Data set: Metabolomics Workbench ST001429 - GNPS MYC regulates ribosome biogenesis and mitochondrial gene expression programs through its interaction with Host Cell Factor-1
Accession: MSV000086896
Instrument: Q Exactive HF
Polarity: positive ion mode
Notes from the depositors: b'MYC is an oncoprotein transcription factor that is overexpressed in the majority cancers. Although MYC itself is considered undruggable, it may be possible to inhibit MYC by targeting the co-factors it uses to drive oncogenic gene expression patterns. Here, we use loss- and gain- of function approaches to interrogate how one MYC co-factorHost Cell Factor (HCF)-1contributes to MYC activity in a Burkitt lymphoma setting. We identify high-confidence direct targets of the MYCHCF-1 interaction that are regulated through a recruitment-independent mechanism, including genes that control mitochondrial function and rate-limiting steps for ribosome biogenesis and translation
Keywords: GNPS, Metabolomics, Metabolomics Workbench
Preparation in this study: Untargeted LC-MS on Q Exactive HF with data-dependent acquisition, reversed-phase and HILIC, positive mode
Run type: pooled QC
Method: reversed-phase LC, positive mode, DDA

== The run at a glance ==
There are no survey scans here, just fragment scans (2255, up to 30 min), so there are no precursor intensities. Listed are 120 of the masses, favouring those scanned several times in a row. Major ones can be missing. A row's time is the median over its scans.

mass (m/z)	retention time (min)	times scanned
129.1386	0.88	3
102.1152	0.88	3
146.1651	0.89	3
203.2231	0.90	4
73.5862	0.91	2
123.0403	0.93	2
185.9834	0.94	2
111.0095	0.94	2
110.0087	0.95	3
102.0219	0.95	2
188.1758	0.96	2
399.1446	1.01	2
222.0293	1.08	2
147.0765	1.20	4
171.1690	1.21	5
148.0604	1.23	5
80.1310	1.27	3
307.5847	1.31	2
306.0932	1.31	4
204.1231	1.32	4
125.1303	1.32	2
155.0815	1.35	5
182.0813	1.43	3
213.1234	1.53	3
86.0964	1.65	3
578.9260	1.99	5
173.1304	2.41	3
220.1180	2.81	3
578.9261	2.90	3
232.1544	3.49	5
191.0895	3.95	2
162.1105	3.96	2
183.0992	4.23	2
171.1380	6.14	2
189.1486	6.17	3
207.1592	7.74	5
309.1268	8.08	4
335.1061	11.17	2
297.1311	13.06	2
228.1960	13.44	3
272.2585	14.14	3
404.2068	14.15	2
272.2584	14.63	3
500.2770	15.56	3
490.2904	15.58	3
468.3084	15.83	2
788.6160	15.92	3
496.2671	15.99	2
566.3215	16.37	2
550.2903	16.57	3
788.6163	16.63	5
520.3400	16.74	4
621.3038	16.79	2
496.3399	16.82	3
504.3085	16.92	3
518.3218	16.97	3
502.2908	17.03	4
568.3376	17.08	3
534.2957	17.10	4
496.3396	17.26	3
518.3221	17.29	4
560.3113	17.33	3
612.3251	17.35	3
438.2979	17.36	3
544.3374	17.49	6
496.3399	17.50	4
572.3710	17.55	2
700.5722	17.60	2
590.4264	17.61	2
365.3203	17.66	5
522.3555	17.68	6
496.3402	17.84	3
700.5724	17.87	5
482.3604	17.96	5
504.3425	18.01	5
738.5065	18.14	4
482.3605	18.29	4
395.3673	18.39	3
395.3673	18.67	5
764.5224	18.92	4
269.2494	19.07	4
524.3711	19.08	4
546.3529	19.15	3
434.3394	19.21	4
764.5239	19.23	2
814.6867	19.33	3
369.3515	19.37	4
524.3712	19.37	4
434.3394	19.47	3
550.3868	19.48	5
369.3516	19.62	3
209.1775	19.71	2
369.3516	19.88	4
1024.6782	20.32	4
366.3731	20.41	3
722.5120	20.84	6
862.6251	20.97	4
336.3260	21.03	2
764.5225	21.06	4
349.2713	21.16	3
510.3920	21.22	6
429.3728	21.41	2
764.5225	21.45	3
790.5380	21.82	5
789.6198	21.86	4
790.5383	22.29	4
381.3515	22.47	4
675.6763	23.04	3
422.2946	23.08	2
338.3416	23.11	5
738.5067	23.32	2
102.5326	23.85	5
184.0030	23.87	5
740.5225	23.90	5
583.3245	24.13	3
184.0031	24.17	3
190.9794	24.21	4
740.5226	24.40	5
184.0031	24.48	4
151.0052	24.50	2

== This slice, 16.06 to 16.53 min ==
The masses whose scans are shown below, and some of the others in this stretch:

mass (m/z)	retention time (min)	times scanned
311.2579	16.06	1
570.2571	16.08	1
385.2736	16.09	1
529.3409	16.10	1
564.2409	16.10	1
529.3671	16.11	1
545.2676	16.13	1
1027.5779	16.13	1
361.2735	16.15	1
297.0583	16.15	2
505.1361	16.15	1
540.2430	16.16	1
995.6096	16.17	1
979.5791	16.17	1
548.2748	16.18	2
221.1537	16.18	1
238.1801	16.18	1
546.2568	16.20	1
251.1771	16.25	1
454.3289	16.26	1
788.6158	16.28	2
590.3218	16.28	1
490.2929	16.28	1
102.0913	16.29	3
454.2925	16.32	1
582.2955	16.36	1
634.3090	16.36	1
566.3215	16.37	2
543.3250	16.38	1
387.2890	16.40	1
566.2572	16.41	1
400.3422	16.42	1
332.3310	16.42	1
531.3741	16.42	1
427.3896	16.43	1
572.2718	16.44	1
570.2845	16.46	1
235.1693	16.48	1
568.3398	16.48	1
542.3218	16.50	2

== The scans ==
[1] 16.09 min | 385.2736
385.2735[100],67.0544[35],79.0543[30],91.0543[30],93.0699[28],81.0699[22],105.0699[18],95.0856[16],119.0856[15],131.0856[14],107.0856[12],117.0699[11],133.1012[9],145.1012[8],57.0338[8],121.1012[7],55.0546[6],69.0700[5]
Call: Ion formula C25H37O3+; adduct and structure open. (p = 0.99).
Annotated peaks: 385.2735 C25H37O3+ precursor; 145.1012 C11H13+; 133.1012 C10H13+; 131.0856 C10H11+; 121.1012 C9H13+; 119.0856 C9H11+; 117.0699 C9H9+; 107.0856 C8H11+; 105.0699 C8H9+; 95.0856 C7H11+; 93.0699 C7H9+; 91.0543 C7H7+; 81.0699 C6H9+; 79.0543 C6H7+; 69.0700 C5H9+; 67.0544 C5H7+; 57.0338 C3H5O+; 55.0546 C4H7+

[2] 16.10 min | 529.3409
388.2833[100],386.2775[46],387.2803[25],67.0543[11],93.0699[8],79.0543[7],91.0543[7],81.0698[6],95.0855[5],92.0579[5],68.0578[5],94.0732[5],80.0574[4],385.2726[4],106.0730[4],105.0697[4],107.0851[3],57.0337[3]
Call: Small ions: 93.0699 C7H9+, 91.0543 C7H7+, 81.0698 C6H9+, 79.0543 C6H7+, 67.0543 C5H7+. Formula: undetermined. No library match.

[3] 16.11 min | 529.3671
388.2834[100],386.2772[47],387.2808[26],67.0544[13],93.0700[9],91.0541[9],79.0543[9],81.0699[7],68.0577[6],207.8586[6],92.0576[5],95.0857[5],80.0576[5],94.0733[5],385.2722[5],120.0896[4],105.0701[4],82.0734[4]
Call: Small ions: 95.0857 C7H11+, 93.0700 C7H9+, 91.0541 C7H7+, 81.0699 C6H9+, 79.0543 C6H7+, 67.0544 C5H7+. Formula: undetermined. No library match.

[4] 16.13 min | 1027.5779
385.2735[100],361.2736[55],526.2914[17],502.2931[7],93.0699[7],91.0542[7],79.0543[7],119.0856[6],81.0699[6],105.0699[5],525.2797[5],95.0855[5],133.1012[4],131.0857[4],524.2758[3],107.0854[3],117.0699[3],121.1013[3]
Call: Small ions: 119.0856 C9H11+, 93.0699 C7H9+, 91.0542 C7H7+, 81.0699 C6H9+, 79.0543 C6H7+. Formula: undetermined. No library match.

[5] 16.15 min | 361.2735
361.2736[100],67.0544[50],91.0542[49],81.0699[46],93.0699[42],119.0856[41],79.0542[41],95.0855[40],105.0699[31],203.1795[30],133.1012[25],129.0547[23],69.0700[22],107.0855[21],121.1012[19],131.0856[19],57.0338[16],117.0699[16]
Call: Ion formula C23H37O3+; adduct and structure open. (p = 1.00).
Annotated peaks: 361.2736 C23H37O3+ precursor; 203.1795 C15H23+; 133.1012 C10H13+; 131.0856 C10H11+; 129.0547 C6H9O3+; 121.1012 C9H13+; 119.0856 C9H11+; 117.0699 C9H9+; 107.0855 C8H11+; 105.0699 C8H9+; 95.0855 C7H11+; 93.0699 C7H9+; 91.0542 C7H7+; 81.0699 C6H9+; 79.0542 C6H7+; 69.0700 C5H9+; 67.0544 C5H7+; 57.0338 C3H5O+

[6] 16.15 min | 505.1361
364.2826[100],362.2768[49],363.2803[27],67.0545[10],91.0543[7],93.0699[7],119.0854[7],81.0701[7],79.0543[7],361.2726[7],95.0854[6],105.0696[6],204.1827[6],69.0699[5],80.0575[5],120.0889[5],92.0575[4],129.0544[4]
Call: Small ions: 119.0854 C9H11+, 105.0696 C8H9+, 95.0854 C7H11+, 93.0699 C7H9+, 91.0543 C7H7+, 81.0701 C6H9+, 79.0543 C6H7+, 67.0545 C5H7+. Formula: undetermined. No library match.

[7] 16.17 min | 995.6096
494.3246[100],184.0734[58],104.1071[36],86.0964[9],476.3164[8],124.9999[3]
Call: Small ions: 104.1071 C5H14NO+, 86.0964 C5H12N+. Often a marker: 104.1071 (choline); isomers are possible. Formula: undetermined. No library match.

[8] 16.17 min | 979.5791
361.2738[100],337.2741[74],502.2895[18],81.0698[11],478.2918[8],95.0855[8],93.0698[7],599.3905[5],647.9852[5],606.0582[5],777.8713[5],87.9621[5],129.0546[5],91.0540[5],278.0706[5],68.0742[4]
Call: Small ions: 95.0855 C7H11+, 93.0698 C7H9+, 81.0698 C6H9+. Formula: undetermined. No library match.

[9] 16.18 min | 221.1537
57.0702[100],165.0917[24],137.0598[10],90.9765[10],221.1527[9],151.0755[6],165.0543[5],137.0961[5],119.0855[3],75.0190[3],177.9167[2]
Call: [M+H]+ of C14H20O2, probably 2,6-Di-tert-butyl-1,4-benzoquinone, CC(C)(C)C1=CC(=O)C=C(C(C)(C)C)C1=O. (p = 0.81). Likely class: Prenol lipids.
Candidates for C14H20O2 [M+H]+, with the chance of each: 2,6-Di-tert-butyl-1,4-benzoquinone, CC(C)(C)C1=CC(=O)C=C(C(C)(C)C)C1=O, p=0.81; CC(C)(C)C1=CC(=O)C(C(C)(C)C)=CC1=O, p=0.08; not listed, p=0.11
Annotated peaks: 221.1527 C14H21O2+ precursor; 165.0917 C10H13O2+; 151.0755 C9H11O2+; 137.0961 C9H13O+; 137.0598 C8H9O2+; 57.0702 C4H9+

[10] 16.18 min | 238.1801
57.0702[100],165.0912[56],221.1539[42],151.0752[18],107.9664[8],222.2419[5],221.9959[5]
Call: Comes out with scan 9, and together they fit one molecule, C14H20O2, as [M+H]+ there and [M+NH4]+ here. Tentatively 2,6-Di-tert-butyl-1,4-benzoquinone, CC(C)(C)C1=CC(=O)C=C(C(C)(C)C)C1=O (C14H20O2, [M+NH4]+). (p = 0.61).
Candidates for C14H20O2 [M+NH4]+, with the chance of each: 2,6-Di-tert-butyl-1,4-benzoquinone, CC(C)(C)C1=CC(=O)C=C(C(C)(C)C)C1=O, p=0.61; CC(C)(C)C1=CC(=O)C(C(C)(C)C)=CC1=O, p=0.12; not listed, p=0.27
Annotated peaks: 221.1539 C14H21O2+; 165.0912 C10H13O2+; 151.0752 C9H11O2+; 57.0702 C4H9+

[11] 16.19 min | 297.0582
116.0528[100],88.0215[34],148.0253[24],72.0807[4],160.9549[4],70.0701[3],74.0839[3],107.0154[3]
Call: Tentative composition C9H17N2O5S2+. This scan alone may not settle the call. (p = 0.80).
Annotated peaks: 148.0253 C5H10NS2+; 116.0528 C5H10NS+; 88.0215 C3H6NS+

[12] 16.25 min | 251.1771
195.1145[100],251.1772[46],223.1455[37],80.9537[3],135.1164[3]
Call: C12H28O3P+; most likely C12H27O3P as [M+H]+. No structure assigned. (p = 0.90).
Annotated peaks: 251.1772 C12H28O3P+ precursor; 223.1455 C10H24O3P+; 195.1145 C8H20O3P+

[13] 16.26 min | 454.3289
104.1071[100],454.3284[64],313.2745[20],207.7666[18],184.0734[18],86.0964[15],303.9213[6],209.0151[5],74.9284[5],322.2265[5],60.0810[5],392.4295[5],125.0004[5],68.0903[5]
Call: Probably LPC O-14:0, C22H48NO6P, as [M+H]+. (p = 0.77).
Annotated peaks: 454.3284 C22H49NO6P+ precursor; 313.2745 C19H37O3+; 184.0734 C5H15NO4P+; 125.0004 C2H6O4P+; 104.1071 C5H14NO+; 86.0964 C5H12N+; 60.0810 C3H10N+

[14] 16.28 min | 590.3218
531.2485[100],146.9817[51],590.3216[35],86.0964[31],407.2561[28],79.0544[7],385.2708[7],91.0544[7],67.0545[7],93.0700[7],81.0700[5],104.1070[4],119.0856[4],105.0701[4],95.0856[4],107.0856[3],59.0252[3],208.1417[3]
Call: Tentatively the lipid LPC 22:6 (C30H50NO7P, [M+Na]+). (p = 0.60).
Annotated peaks: 590.3216 C30H50NNaO7P+ precursor; 531.2485 C27H41NaO7P+; 146.9817 C2H5NaO4P+; 119.0856 C9H11+; 104.1070 C5H14NO+; 93.0700 C7H9+; 91.0544 C7H7+; 86.0964 C5H12N+; 81.0700 C6H9+; 79.0544 C6H7+; 67.0545 C5H7+

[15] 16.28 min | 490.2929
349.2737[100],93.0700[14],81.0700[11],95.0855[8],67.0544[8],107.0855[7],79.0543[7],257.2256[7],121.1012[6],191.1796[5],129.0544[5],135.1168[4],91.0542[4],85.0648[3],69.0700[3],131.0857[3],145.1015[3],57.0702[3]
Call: [M+H]+ of LPE 19:3, C24H44NO7P (rule-based lipid annotation).
Annotated peaks: 349.2737 C22H37O3+; 257.2256 C19H29+; 191.1796 C14H23+; 135.1168 C10H15+; 129.0544 C6H9O3+; 121.1012 C9H13+; 107.0855 C8H11+; 95.0855 C7H11+; 93.0700 C7H9+; 81.0700 C6H9+; 79.0543 C6H7+; 67.0544 C5H7+

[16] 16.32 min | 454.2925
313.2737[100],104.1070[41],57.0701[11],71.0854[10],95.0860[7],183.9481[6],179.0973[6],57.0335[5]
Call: Fragments are those of a lysophosphatidylethanolamine. Mass fits LPE 16:0, C21H44NO7P, as [M+H]+. Branching and the place of the chain on the backbone are not determined.
Annotated peaks: 313.2737 C19H37O3+; 95.0860 C7H11+; 71.0854 C5H11+; 57.0701 C4H9+; 57.0335 C3H5O+

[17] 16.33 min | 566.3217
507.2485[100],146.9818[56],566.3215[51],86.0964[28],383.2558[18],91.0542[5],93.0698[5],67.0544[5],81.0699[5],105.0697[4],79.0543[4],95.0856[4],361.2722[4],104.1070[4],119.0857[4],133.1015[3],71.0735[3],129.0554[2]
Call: C28H50NNaO7P+; most likely C28H50NO7P as [M+Na]+. No structure assigned. (p = 0.97). Likely class: Glycerophospholipids.
Annotated peaks: 566.3215 C28H50NNaO7P+ precursor; 507.2485 C25H41NaO7P+; 361.2722 C21H38NaO3+; 146.9818 C2H5NaO4P+; 105.0697 C8H9+; 95.0856 C7H11+; 93.0698 C7H9+; 91.0542 C7H7+; 86.0964 C5H12N+; 81.0699 C6H9+; 79.0543 C6H7+; 67.0544 C5H7+

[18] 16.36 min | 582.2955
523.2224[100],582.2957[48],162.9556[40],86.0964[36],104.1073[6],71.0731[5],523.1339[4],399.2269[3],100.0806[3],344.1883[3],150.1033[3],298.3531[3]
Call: Comes out with scan 17, and together they fit one molecule, C28H50NO7P, as [M+Na]+ there and [M+K]+ here. That would make the ion C28H50KNO7P+.
Annotated peaks: 582.2957 C28H50KNO7P+ precursor; 523.2224 C25H41KO7P+; 162.9556 C2H5KO4P+; 104.1073 C5H14NO+; 86.0964 C5H12N+

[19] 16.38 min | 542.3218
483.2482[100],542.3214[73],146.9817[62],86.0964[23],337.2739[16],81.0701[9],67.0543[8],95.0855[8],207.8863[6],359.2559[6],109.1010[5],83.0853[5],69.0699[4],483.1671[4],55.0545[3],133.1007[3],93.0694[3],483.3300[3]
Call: C26H50NNaO7P+; most likely C26H50NO7P as [M+Na]+. No structure assigned. (p = 0.96). Likely class: Glycerophospholipids.
Annotated peaks: 542.3214 C26H50NNaO7P+ precursor; 483.2482 C23H41NaO7P+; 359.2559 C21H36NaO3+; 337.2739 C21H37O3+; 146.9817 C2H5NaO4P+; 109.1010 C8H13+; 95.0855 C7H11+; 86.0964 C5H12N+; 83.0853 C6H11+; 81.0701 C6H9+; 69.0699 C5H9+; 67.0543 C5H7+

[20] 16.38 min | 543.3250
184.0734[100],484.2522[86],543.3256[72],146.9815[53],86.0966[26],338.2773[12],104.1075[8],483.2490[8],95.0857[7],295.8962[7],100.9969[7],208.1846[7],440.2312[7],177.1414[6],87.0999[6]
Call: Ion formula C26H50NNaO7P+; adduct and structure open. (p = 0.96) Likely class: Glycerophospholipids. What was isolated is the M+1 isotope of that ion.

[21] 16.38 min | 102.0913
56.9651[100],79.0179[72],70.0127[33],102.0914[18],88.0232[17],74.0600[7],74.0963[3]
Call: Tentative composition C5H12NO+. This spectrum alone may not be enough to confirm it. Some main peaks are unassigned, so the spectrum may be mixed.

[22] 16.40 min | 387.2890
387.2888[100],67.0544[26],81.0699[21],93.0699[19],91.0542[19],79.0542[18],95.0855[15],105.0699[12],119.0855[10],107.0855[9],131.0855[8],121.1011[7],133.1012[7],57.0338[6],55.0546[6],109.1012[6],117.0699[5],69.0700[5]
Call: Ion formula C25H39O3+; adduct and structure open. (p = 1.00).
Annotated peaks: 387.2888 C25H39O3+ precursor; 133.1012 C10H13+; 131.0855 C10H11+; 121.1011 C9H13+; 119.0855 C9H11+; 117.0699 C9H9+; 109.1012 C8H13+; 107.0855 C8H11+; 105.0699 C8H9+; 95.0855 C7H11+; 93.0699 C7H9+; 91.0542 C7H7+; 81.0699 C6H9+; 79.0542 C6H7+; 69.0700 C5H9+; 67.0544 C5H7+; 57.0338 C3H5O+; 55.0546 C4H7+

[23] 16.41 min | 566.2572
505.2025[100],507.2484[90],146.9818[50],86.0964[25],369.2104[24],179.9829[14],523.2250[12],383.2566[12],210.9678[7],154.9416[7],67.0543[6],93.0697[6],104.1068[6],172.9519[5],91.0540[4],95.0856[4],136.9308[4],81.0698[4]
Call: Small ions: 104.1068 C5H14NO+, 93.0697 C7H9+, 86.0964 C5H12N+, 67.0543 C5H7+. Often a marker: 86.0964 (leucine or isoleucine immonium); isomers are possible. Formula: undetermined. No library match.

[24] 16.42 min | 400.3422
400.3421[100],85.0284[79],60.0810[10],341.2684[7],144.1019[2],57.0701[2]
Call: Ion formula C23H46NO4+; adduct and structure open. (p = 1.00).
Annotated peaks: 400.3421 C23H46NO4+ precursor; 341.2684 C20H37O4+; 85.0284 C4H5O2+; 60.0810 C3H10N+

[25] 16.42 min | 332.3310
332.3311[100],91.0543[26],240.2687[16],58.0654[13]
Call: [M]+ of C23H42N: Benzyl-dimethyl-tetradecylammonium, CCCCCCCCCCCCCC[N+](C)(C)Cc1ccccc1, or an isomer much like it. (p = 0.97). Likely class: Benzene and substituted derivatives.
Annotated peaks: 332.3311 C23H42N+ precursor; 240.2687 C16H34N+; 91.0543 C7H7+; 58.0654 C3H8N+

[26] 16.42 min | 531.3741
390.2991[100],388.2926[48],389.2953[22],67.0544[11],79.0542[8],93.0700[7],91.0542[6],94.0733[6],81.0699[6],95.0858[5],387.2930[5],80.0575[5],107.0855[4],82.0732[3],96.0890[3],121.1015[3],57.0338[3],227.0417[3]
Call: Small ions: 95.0858 C7H11+, 93.0700 C7H9+, 91.0542 C7H7+, 81.0699 C6H9+, 79.0542 C6H7+, 67.0544 C5H7+. Formula: undetermined. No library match.

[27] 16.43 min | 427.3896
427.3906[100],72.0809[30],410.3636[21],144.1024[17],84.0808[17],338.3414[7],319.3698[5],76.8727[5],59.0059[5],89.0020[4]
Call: Ion formula C25H51N2O3+; adduct and structure open. (p = 0.98).
Annotated peaks: 427.3906 C25H51N2O3+ precursor; 410.3636 C25H48NO3+; 338.3414 C22H44NO+; 144.1024 C7H14NO2+; 84.0808 C5H10N+; 72.0809 C4H10N+

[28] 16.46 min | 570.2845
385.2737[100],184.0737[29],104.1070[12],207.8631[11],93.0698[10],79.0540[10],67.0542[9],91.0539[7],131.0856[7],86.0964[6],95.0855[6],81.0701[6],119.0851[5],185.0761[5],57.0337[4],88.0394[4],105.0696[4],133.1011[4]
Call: Probably LPS 22:6, C28H44NO9P, as [M+H]+. This scan alone may not settle the call. (p = 0.81).
Annotated peaks: 385.2737 C25H37O3+; 184.0737 C5H15NO4P+; 133.1011 C10H13+; 131.0856 C10H11+; 119.0851 C9H11+; 105.0696 C8H9+; 104.1070 C5H14NO+; 95.0855 C7H11+; 93.0698 C7H9+; 91.0539 C7H7+; 88.0394 C3H6NO2+; 86.0964 C5H12N+; 81.0701 C6H9+; 79.0540 C6H7+; 67.0542 C5H7+; 57.0337 C3H5O+

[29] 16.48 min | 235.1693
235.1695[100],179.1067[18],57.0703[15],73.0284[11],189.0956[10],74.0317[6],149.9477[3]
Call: C15H23O2+; most likely C15H22O2 as [M+H]+. No structure assigned. (p = 0.96).
Candidates for C15H22O2 [M+H]+, with the chance of each: 3,5-Ditert-butyl-4-hydroxybenzaldehyde, CC(C)(C)c1cc(C=O)cc(C(C)(C)C)c1O, p=0.44; 3,5-Di-tert-butylsalicylaldehyde, CC(C)(C)c1cc(C=O)c(O)c(C(C)(C)C)c1, p=0.08; not listed, p=0.48
Annotated peaks: 235.1695 C15H23O2+ precursor; 179.1067 C11H15O2+; 73.0284 C3H5O2+; 57.0703 C4H9+

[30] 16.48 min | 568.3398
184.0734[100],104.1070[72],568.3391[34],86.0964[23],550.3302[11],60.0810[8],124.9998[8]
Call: Level 3: LPC 22:6 | C30H50NO7P | [M+H]+.
Annotated peaks: 568.3391 C30H51NO7P+ precursor; 550.3302 C30H49NO6P+; 184.0734 C5H15NO4P+; 124.9998 C2H6O4P+; 104.1070 C5H14NO+; 86.0964 C5H12N+; 60.0810 C3H10N+

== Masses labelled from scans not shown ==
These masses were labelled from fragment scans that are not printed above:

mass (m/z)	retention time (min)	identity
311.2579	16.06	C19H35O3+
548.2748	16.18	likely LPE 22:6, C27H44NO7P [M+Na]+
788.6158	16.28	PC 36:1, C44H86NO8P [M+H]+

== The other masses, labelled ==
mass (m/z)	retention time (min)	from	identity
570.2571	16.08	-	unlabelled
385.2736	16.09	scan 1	C25H37O3+
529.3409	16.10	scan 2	unlabelled
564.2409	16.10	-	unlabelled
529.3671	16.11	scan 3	unlabelled
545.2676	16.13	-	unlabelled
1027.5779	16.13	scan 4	unlabelled
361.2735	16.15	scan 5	C23H37O3+
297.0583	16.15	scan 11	tentatively C9H17N2O5S2+
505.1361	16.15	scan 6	unlabelled
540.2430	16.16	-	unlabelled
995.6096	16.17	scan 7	unlabelled
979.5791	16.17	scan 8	unlabelled
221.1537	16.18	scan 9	likely 2,6-Di-tert-butyl-1,4-benzoquinone, C14H20O2 [M+H]+, usually a lab contaminant
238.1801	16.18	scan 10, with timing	probably [M+NH4]+ of the molecule that gives 221.1537 (likely 2,6-Di-tert-butyl-1,4-benzoquinone), usually a lab contaminant
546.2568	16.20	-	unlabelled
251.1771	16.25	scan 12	probably C12H27O3P [M+H]+
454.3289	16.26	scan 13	likely LPC O-14:0, C22H48NO6P [M+H]+
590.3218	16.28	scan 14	tentatively LPC 22:6, C30H50NO7P [M+Na]+
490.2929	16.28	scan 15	LPE 19:3, C24H44NO7P [M+H]+
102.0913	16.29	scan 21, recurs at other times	tentatively C5H12NO+ (the spectrum may be mixed) (perhaps background, or a peak's tail)
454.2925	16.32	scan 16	LPE 16:0, C21H44NO7P [M+H]+
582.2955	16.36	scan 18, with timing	probably [M+K]+ of the molecule that gives 566.3215 (C28H50NO7P)
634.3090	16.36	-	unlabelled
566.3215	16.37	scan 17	probably C28H50NO7P [M+Na]+
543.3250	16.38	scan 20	perhaps an isotope peak of C26H50NNaO7P+
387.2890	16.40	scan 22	C25H39O3+
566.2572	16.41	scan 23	unlabelled
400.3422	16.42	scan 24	C23H46NO4+
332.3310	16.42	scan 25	Benzyl-dimethyl-tetradecylammonium or an isomer, C23H42N [M]+, usually a lab contaminant
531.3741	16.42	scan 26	unlabelled
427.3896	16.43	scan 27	C25H51N2O3+
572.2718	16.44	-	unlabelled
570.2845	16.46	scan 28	likely LPS 22:6, C28H44NO9P [M+H]+
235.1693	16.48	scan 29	probably C15H22O2 [M+H]+
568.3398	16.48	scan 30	LPC 22:6, C30H50NO7P [M+H]+
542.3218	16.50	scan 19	probably C26H50NO7P [M+Na]+

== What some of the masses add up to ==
- At 16.18 min, 2 masses probably come from one molecule, likely 2,6-Di-tert-butyl-1,4-benzoquinone (C14H20O2), usually a lab contaminant: 221.1537 [M+H]+ and 238.1801 [M+NH4]+.
- At 16.37 min, 2 masses probably come from one molecule, C28H50NO7P: 566.3215 [M+Na]+ and 582.2955 [M+K]+.